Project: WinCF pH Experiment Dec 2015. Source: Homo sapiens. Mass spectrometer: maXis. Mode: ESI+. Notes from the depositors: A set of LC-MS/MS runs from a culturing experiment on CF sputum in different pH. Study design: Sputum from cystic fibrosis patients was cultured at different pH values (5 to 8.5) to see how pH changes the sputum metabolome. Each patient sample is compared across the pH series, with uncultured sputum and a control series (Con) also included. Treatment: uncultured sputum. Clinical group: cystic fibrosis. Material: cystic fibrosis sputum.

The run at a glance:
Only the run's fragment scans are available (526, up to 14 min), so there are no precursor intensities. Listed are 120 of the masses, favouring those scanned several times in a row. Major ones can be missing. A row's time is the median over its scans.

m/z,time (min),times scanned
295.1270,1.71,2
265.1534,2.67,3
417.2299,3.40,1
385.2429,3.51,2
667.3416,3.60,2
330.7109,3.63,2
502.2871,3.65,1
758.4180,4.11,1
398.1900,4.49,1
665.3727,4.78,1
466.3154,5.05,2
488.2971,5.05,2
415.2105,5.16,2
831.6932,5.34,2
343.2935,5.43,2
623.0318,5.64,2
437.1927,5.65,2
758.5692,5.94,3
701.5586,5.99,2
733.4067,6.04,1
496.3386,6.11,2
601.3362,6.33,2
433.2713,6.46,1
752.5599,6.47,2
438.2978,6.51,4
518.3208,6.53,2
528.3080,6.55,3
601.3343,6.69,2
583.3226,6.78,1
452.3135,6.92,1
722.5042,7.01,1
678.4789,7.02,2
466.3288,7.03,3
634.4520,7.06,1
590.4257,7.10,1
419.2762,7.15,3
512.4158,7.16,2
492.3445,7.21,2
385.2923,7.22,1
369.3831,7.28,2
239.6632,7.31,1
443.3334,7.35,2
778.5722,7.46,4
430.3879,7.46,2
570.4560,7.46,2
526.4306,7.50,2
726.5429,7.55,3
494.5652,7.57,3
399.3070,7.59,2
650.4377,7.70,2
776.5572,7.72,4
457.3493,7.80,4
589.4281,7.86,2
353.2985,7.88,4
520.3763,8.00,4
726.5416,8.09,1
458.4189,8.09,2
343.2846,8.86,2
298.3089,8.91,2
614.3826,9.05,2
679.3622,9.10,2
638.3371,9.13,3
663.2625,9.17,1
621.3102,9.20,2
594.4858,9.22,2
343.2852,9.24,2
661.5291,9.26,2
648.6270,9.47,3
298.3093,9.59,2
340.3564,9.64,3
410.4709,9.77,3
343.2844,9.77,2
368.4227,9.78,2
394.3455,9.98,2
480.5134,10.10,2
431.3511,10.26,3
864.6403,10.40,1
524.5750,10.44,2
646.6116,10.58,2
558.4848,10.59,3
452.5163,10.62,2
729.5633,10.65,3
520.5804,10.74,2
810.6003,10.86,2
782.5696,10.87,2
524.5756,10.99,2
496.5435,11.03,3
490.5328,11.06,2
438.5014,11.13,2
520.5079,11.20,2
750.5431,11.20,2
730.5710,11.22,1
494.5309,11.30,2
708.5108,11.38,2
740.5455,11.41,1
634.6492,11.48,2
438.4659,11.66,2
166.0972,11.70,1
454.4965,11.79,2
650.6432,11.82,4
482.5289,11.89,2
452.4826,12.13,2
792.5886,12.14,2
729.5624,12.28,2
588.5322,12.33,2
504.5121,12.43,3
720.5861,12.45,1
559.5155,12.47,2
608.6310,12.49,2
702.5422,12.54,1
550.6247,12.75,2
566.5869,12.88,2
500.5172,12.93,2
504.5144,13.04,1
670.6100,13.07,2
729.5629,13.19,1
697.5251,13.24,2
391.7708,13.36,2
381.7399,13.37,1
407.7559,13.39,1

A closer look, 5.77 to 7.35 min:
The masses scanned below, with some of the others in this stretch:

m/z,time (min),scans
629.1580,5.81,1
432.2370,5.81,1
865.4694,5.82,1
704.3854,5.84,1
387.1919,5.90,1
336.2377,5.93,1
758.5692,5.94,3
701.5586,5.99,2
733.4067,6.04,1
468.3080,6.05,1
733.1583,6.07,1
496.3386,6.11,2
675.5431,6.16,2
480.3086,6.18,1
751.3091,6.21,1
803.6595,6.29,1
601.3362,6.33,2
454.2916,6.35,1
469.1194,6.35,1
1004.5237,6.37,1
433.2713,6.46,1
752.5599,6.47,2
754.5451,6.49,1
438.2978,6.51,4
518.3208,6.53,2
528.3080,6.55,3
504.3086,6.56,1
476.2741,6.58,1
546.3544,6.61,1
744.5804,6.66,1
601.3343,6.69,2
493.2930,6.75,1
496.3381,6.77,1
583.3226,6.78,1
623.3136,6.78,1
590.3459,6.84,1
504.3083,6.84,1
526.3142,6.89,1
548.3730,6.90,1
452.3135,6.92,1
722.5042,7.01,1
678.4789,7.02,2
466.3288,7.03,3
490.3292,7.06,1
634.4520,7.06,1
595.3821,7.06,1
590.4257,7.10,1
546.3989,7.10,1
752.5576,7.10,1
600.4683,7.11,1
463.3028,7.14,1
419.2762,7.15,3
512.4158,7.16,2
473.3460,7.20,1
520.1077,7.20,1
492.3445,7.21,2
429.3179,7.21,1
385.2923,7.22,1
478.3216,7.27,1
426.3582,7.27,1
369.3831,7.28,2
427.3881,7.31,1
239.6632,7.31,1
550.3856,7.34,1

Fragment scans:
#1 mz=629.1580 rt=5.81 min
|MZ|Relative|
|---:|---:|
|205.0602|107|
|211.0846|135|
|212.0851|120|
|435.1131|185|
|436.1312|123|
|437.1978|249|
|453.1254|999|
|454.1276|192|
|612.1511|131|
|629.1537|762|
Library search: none. Formula: undetermined. Precursor loses C6H8O6 to 453.1254.

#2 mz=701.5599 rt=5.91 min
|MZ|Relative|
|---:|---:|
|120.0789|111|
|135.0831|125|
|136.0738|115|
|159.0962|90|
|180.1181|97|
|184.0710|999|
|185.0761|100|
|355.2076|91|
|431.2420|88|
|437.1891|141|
Tentative composition C39H78N2O6P+. This scan alone may not settle the call. Some main peaks are unassigned, so the spectrum may be mixed.

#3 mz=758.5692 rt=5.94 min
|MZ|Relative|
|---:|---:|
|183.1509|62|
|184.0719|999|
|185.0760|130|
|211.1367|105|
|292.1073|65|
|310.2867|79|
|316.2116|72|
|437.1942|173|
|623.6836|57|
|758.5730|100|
Probably PC 34:2, C42H80NO8P, as [M+H]+. (p = 0.77).
Assigned peaks:
  758.5730 = precursor
  316.2116 = C16H30NO5+
  292.1073 = C15H19NO3P+

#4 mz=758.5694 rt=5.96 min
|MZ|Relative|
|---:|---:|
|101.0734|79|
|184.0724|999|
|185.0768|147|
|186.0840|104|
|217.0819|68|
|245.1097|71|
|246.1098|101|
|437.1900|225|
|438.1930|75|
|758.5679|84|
Lipid: PC 34:2 (C42H80NO8P, [M+H]+).
Assigned peaks:
  758.5679 = precursor
  217.0819 = C6H18O6P+

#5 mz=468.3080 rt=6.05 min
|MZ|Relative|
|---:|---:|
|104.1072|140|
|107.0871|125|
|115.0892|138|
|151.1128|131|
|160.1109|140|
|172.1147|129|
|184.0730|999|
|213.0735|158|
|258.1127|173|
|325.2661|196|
lysophosphatidylcholine; LPC 14:0; C22H46NO7P; [M+H]+.
Assigned peaks:
  160.1109 = C11H14N+
  104.1072 = C5H14NO+

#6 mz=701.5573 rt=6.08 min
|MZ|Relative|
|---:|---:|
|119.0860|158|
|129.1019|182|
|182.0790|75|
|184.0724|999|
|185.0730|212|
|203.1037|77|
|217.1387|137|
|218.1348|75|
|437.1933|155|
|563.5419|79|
Fragments are those of a sphingomyelin. Mass fits SM 34:2;O2, C39H77N2O6P, as [M+H]+.
Assigned peaks:
  129.1019 = C6H13N2O+
  119.0860 = C9H11+

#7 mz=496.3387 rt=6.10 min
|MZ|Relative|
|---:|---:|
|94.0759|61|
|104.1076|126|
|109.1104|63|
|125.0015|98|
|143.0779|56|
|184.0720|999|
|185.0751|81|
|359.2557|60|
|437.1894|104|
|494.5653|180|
Lipid: LPC 16:0 (C24H50NO7P, [M+H]+).
Assigned peaks:
  359.2557 = C23H35O3+
  104.1076 = C5H14NO+

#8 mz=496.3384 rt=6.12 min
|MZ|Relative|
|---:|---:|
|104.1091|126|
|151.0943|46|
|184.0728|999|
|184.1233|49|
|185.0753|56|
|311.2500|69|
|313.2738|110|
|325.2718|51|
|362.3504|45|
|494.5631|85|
Ion formula C24H51NO7P+; adduct and structure open. (p = 0.97).
Assigned peaks:
  325.2718 = C20H37O3+
  313.2738 = C19H37O3+ (loss of C5H14NO4P)

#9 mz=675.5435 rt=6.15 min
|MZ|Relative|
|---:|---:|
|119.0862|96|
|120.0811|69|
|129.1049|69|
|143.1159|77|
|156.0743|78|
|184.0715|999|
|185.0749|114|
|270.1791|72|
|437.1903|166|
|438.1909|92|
Fragments are those of a sphingomyelin. Mass fits SM 32:1;O2, C37H75N2O6P, as [M+H]+.
Assigned peaks:
  120.0811 = C8H10N+
  119.0862 = C9H11+

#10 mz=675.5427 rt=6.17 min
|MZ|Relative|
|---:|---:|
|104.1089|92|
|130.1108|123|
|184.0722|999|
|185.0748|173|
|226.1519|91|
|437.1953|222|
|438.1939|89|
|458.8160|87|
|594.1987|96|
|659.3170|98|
[M+H]+ of SM 32:1;O2, C37H75N2O6P (rule-based lipid annotation).

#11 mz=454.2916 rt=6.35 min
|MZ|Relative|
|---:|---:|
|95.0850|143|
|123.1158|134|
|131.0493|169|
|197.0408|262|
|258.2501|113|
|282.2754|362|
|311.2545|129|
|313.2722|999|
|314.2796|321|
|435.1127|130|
[M+H]+ of LPE 16:0, C21H44NO7P (rule-based lipid annotation). The spectrum gives chain length, not branching or attachment site.
Assigned peaks:
  313.2722 = C19H37O3+ (loss of C2H8NO4P)
  131.0493 = C9H7O+
  123.1158 = C9H15+
  95.0850 = C7H11+

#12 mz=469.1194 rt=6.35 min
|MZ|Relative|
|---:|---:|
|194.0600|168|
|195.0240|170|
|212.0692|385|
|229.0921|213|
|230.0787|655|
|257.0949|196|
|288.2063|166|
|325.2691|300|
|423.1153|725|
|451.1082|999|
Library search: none. Tentative formulas, best first: C21H22N2NaO9+ 0.89. Top candidate: [M+Na]+ of C21H22N2O9. If C21H22N2NaO9+: assigned product ions: 451.1082 C21H20N2NaO8+, 423.1153 C20H20N2NaO7+, 257.0949 C19H13O+, 212.0692 C13H10NO2+, 195.0240 C4H7N2O7+, 194.0600 C13H8NO+. Precursor loses H2O to 451.1082, CH2O2 to 423.1153.

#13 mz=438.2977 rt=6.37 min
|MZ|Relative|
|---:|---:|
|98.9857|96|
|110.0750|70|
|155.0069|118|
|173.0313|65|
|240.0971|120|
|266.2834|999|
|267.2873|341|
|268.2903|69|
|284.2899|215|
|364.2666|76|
A weak lead: LPE O-16:1, C21H44NO6P, [M+H]+. (p = 0.57).
Assigned peaks:
  266.2834 = C18H36N+ (loss of C3H9O6P)
  240.0971 = C8H19NO5P+ (loss of C13H26O)

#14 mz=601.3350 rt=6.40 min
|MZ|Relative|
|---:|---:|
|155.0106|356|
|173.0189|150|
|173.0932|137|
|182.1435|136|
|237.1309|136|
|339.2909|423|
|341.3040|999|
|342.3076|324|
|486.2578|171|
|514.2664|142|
Tentative composition C27H54O12P+. This scan alone may not settle the call.

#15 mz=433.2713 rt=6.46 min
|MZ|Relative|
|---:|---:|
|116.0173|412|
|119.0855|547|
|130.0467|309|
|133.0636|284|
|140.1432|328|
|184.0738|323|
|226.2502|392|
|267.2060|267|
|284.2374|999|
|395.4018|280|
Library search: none. Formula: undetermined. Low-mass fragments fit 140.1432 C9H18N+, 119.0855 C9H11+.

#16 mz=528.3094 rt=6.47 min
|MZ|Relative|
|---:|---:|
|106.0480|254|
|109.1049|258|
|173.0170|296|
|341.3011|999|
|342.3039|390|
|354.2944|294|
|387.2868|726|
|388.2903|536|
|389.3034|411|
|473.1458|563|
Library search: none. Formula: undetermined.

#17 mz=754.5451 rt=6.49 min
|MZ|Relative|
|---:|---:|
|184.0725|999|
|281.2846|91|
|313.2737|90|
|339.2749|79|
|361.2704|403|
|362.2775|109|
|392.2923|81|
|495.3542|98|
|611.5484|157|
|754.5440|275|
A weak lead: SM 36:6;O3, C41H73N2O7P, [M+NH4]+. (p = 0.57).
Assigned peaks:
  754.5440 = precursor
  495.3542 = C24H52N2O6P+
  362.2775 = C21H36N3O2+
  339.2749 = C16H40N2O3P+
  281.2846 = C19H37O+

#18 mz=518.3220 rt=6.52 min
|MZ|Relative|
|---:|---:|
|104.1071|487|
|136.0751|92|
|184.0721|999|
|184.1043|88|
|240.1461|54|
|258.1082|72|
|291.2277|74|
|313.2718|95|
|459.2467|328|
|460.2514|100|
C26H49NO7P+; most likely C26H48NO7P as [M+H]+. No structure assigned. (p = 0.79).
Assigned peaks:
  459.2467 = C23H40O7P+ (loss of C3H9N)
  313.2718 = C19H37O3+
  258.1082 = C8H21NO6P+
  136.0751 = C8H10NO+
  104.1071 = C5H14NO+

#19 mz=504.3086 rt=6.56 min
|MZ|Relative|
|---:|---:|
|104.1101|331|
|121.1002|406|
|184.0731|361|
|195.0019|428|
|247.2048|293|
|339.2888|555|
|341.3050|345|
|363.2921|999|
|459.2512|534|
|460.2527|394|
Tentative composition C25H47NO7P+. This scan alone may not settle the call.

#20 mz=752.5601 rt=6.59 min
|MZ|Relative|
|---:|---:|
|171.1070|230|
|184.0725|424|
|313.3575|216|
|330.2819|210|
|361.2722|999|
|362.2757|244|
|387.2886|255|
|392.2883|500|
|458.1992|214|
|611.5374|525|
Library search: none. Formula: undetermined.

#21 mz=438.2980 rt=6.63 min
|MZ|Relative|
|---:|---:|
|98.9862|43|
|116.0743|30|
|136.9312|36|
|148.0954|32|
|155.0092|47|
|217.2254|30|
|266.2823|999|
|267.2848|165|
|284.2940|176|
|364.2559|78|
C21H45NO6P+; most likely C21H44NO6P as [M+H]+. No structure assigned. (p = 0.93).
Assigned peaks:
  284.2940 = C18H38NO+ (loss of C3H7O5P)
  266.2823 = C18H36N+ (loss of C3H9O6P)
  155.0092 = C3H8O5P+

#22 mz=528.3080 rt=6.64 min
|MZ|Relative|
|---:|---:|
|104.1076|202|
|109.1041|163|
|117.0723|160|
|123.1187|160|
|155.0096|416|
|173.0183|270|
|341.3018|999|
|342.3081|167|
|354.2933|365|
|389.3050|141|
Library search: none. Formula: undetermined. Low-mass fragments fit 104.1076 C5H14NO+.

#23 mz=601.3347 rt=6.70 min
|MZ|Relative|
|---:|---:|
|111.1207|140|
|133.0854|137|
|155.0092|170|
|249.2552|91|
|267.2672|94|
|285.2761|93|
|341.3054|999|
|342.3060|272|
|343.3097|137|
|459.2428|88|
A weak lead: LPI 18:0, C27H53O12P, [M+H]+. (p = 0.54).
Assigned peaks:
  341.3054 = C21H41O3+
  285.2761 = C18H37O2+
  267.2672 = C18H35O+
  249.2552 = C18H33+
  155.0092 = C3H8O5P+
  133.0854 = C6H13O3+

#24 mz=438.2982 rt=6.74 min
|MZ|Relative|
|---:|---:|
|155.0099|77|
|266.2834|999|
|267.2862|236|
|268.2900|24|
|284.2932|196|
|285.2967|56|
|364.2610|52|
C21H44NO6P, [M+H]+: LPE O-16:1 or an isomer (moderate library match).
Assigned peaks:
  364.2610 = C18H39NO4P+ (loss of C3H6O2)
  284.2932 = C18H38NO+ (loss of C3H7O5P)
  266.2834 = C18H36N+ (loss of C3H9O6P)
  155.0099 = C3H8O5P+

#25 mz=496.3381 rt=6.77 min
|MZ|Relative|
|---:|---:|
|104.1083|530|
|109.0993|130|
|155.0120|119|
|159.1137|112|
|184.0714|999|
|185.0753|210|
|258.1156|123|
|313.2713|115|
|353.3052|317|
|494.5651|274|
Ion formula C24H51NO7P+; adduct and structure open. (p = 0.99). Class: Glycerophospholipids.
Assigned peaks:
  353.3052 = C22H41O3+
  313.2713 = C19H37O3+ (loss of C5H14NO4P)

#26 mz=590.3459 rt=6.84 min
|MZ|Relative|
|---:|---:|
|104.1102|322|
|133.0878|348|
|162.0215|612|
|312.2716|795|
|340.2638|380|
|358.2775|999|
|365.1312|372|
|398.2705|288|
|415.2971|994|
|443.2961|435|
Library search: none. Formula: undetermined.

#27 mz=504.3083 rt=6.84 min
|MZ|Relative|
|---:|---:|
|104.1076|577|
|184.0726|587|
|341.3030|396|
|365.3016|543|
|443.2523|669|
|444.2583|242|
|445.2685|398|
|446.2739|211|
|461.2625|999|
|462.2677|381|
[M+H]+ of LPC 17:3, C25H46NO7P (rule-based lipid annotation). The chain is known only by its carbons and double bonds.
Assigned peaks:
  461.2625 = C23H42O7P+ (loss of C2H5N)
  445.2685 = C23H42O6P+ (loss of C2H5NO)
  443.2523 = C23H40O6P+ (loss of C2H7NO)
  365.3016 = C23H41O3+ (loss of C2H6NO4P)
  341.3030 = C21H41O3+ (loss of C4H6NO4P)
  104.1076 = C5H14NO+

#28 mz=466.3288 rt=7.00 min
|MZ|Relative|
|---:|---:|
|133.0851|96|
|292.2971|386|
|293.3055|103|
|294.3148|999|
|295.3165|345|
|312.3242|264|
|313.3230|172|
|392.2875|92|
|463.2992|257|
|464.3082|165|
A weak lead: LPE O-18:1, C23H48NO6P, [M+H]+. (p = 0.57).
Assigned peaks:
  312.3242 = C20H42NO+ (loss of C3H7O5P)
  294.3148 = C20H40N+ (loss of C3H9O6P)
  292.2971 = C20H38N+

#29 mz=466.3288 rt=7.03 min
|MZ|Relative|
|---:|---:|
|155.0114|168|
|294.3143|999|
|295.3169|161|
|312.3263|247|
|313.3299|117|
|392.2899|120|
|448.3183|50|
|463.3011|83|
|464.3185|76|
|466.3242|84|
C23H49NO6P+; most likely C23H48NO6P as [M+H]+. No structure assigned. (p = 0.93). Class: Glycerophospholipids.
Assigned peaks:
  448.3183 = C23H47NO5P+ (loss of H2O)
  392.2899 = C20H43NO4P+ (loss of C3H6O2)
  312.3263 = C20H42NO+ (loss of C3H7O5P)
  294.3143 = C20H40N+ (loss of C3H9O6P)
Ranked candidates for C23H48NO6P [M+H]+:
  CCCCCCCCC=CCCCCCCCCNCCOP(=O)(O)OCC(O)CO (in silico) (0.09)
  something else (0.91)

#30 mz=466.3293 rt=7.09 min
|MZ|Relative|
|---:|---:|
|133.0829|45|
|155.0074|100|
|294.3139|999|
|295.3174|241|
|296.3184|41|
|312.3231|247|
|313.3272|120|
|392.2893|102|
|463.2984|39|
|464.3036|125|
C23H49NO6P+; most likely C23H48NO6P as [M+H]+. No structure assigned. (p = 0.95).
Assigned peaks:
  392.2893 = C20H43NO4P+ (loss of C3H6O2)
  312.3231 = C20H42NO+ (loss of C3H7O5P)
  294.3139 = C20H40N+ (loss of C3H9O6P)
Ranked candidates for C23H48NO6P [M+H]+:
  CCCCCCCCC=CCCCCCCCCNCCOP(=O)(O)OCC(O)CO (in silico) (0.09)
  something else (0.91)

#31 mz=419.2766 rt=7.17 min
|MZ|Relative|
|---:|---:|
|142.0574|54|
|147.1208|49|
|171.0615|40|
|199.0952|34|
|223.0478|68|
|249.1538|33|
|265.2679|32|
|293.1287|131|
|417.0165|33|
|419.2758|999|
Tentative composition C25H39O5+. This scan alone may not settle the call.

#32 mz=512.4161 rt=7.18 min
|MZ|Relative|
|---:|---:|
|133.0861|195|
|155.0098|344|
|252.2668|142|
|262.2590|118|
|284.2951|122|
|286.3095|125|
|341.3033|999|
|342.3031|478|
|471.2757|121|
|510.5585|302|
Tentative composition C26H58NO8+. This scan alone may not settle the call. Some main peaks are unassigned, so the spectrum may be mixed.

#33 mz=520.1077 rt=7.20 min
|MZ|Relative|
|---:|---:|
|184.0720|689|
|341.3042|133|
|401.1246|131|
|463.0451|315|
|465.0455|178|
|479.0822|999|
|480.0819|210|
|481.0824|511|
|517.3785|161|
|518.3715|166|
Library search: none. Formula: undetermined.

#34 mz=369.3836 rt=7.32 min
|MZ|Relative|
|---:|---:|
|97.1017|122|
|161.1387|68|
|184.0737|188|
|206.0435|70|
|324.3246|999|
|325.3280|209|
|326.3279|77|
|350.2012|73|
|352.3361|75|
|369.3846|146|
Tentative composition C23H49N2O+. This scan alone may not settle the call. (p = 0.83).
Assigned peaks:
  369.3846 = precursor
  324.3246 = C21H42NO+ (loss of C2H7N)
  97.1017 = C7H13+
Ranked candidates for C23H48N2O [M+H]+:
  Stearamidopropyl dimethylamine, CCCCCCCCCCCCCCCCCC(=O)NCCCN(C)C (0.22)
  N-[3-(dimethylamino)propyl]-16-methylheptadecanamide, CC(C)CCCCCCCCCCCCCCC(=O)NCCCN(C)C (0.09)
  something else (0.69)

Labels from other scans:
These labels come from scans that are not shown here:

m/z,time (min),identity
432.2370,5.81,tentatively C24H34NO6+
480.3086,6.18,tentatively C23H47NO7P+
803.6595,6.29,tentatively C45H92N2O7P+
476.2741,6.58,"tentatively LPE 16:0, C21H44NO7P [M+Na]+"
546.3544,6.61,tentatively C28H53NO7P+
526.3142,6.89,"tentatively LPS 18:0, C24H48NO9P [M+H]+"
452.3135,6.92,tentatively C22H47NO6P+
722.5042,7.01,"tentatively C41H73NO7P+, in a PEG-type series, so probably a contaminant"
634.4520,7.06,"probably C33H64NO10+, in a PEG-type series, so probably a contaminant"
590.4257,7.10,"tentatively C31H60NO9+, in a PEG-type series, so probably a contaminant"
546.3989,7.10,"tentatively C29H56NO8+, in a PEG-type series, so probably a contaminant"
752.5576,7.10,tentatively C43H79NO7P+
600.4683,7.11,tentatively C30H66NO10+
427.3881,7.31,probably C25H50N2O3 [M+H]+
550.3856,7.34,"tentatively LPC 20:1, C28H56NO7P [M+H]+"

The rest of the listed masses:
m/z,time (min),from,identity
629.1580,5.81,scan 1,unknown
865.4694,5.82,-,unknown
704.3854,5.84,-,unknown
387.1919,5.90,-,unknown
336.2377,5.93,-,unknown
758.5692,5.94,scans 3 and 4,"likely PC 34:2, C42H80NO8P [M+H]+"
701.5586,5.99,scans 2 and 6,"SM 34:2;O2, C39H77N2O6P [M+H]+"
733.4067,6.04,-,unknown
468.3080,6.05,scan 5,"LPC 14:0, C22H46NO7P [M+H]+"
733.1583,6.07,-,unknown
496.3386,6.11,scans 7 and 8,"LPC 16:0, C24H50NO7P [M+H]+"
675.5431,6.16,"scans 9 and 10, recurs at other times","SM 32:1;O2, C37H75N2O6P [M+H]+ (perhaps background, or a peak's tail)"
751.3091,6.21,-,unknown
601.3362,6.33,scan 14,tentatively C27H54O12P+
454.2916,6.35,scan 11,"LPE 16:0, C21H44NO7P [M+H]+"
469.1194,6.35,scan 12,unknown
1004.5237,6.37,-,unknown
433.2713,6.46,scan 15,unknown
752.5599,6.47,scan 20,unknown
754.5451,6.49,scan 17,"tentatively SM 36:6;O3, C41H73N2O7P [M+NH4]+"
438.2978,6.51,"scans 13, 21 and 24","tentatively LPE O-16:1, C21H44NO6P [M+H]+"
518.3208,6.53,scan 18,probably C26H48NO7P [M+H]+
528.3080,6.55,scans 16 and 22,unknown
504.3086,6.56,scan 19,tentatively C25H47NO7P+
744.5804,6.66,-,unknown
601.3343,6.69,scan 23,"tentatively LPI 18:0, C27H53O12P [M+H]+"
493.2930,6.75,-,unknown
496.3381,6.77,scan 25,C24H51NO7P+
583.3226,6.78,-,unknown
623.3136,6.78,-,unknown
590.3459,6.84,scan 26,unknown
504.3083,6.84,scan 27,"LPC 17:3, C25H46NO7P [M+H]+"
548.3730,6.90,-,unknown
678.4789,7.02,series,"probably an ethoxylated polymer, in a series with steps of C2H4O"
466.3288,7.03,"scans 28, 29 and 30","tentatively LPE O-18:1, C23H48NO6P [M+H]+"
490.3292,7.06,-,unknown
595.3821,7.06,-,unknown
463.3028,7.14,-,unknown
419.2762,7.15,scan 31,tentatively C25H39O5+
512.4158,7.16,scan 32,tentatively C26H58NO8+ (the spectrum may be mixed)
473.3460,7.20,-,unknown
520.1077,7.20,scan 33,unknown
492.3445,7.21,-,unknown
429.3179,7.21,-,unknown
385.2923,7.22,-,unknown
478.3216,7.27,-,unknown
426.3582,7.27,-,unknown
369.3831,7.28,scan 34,tentatively C23H49N2O+
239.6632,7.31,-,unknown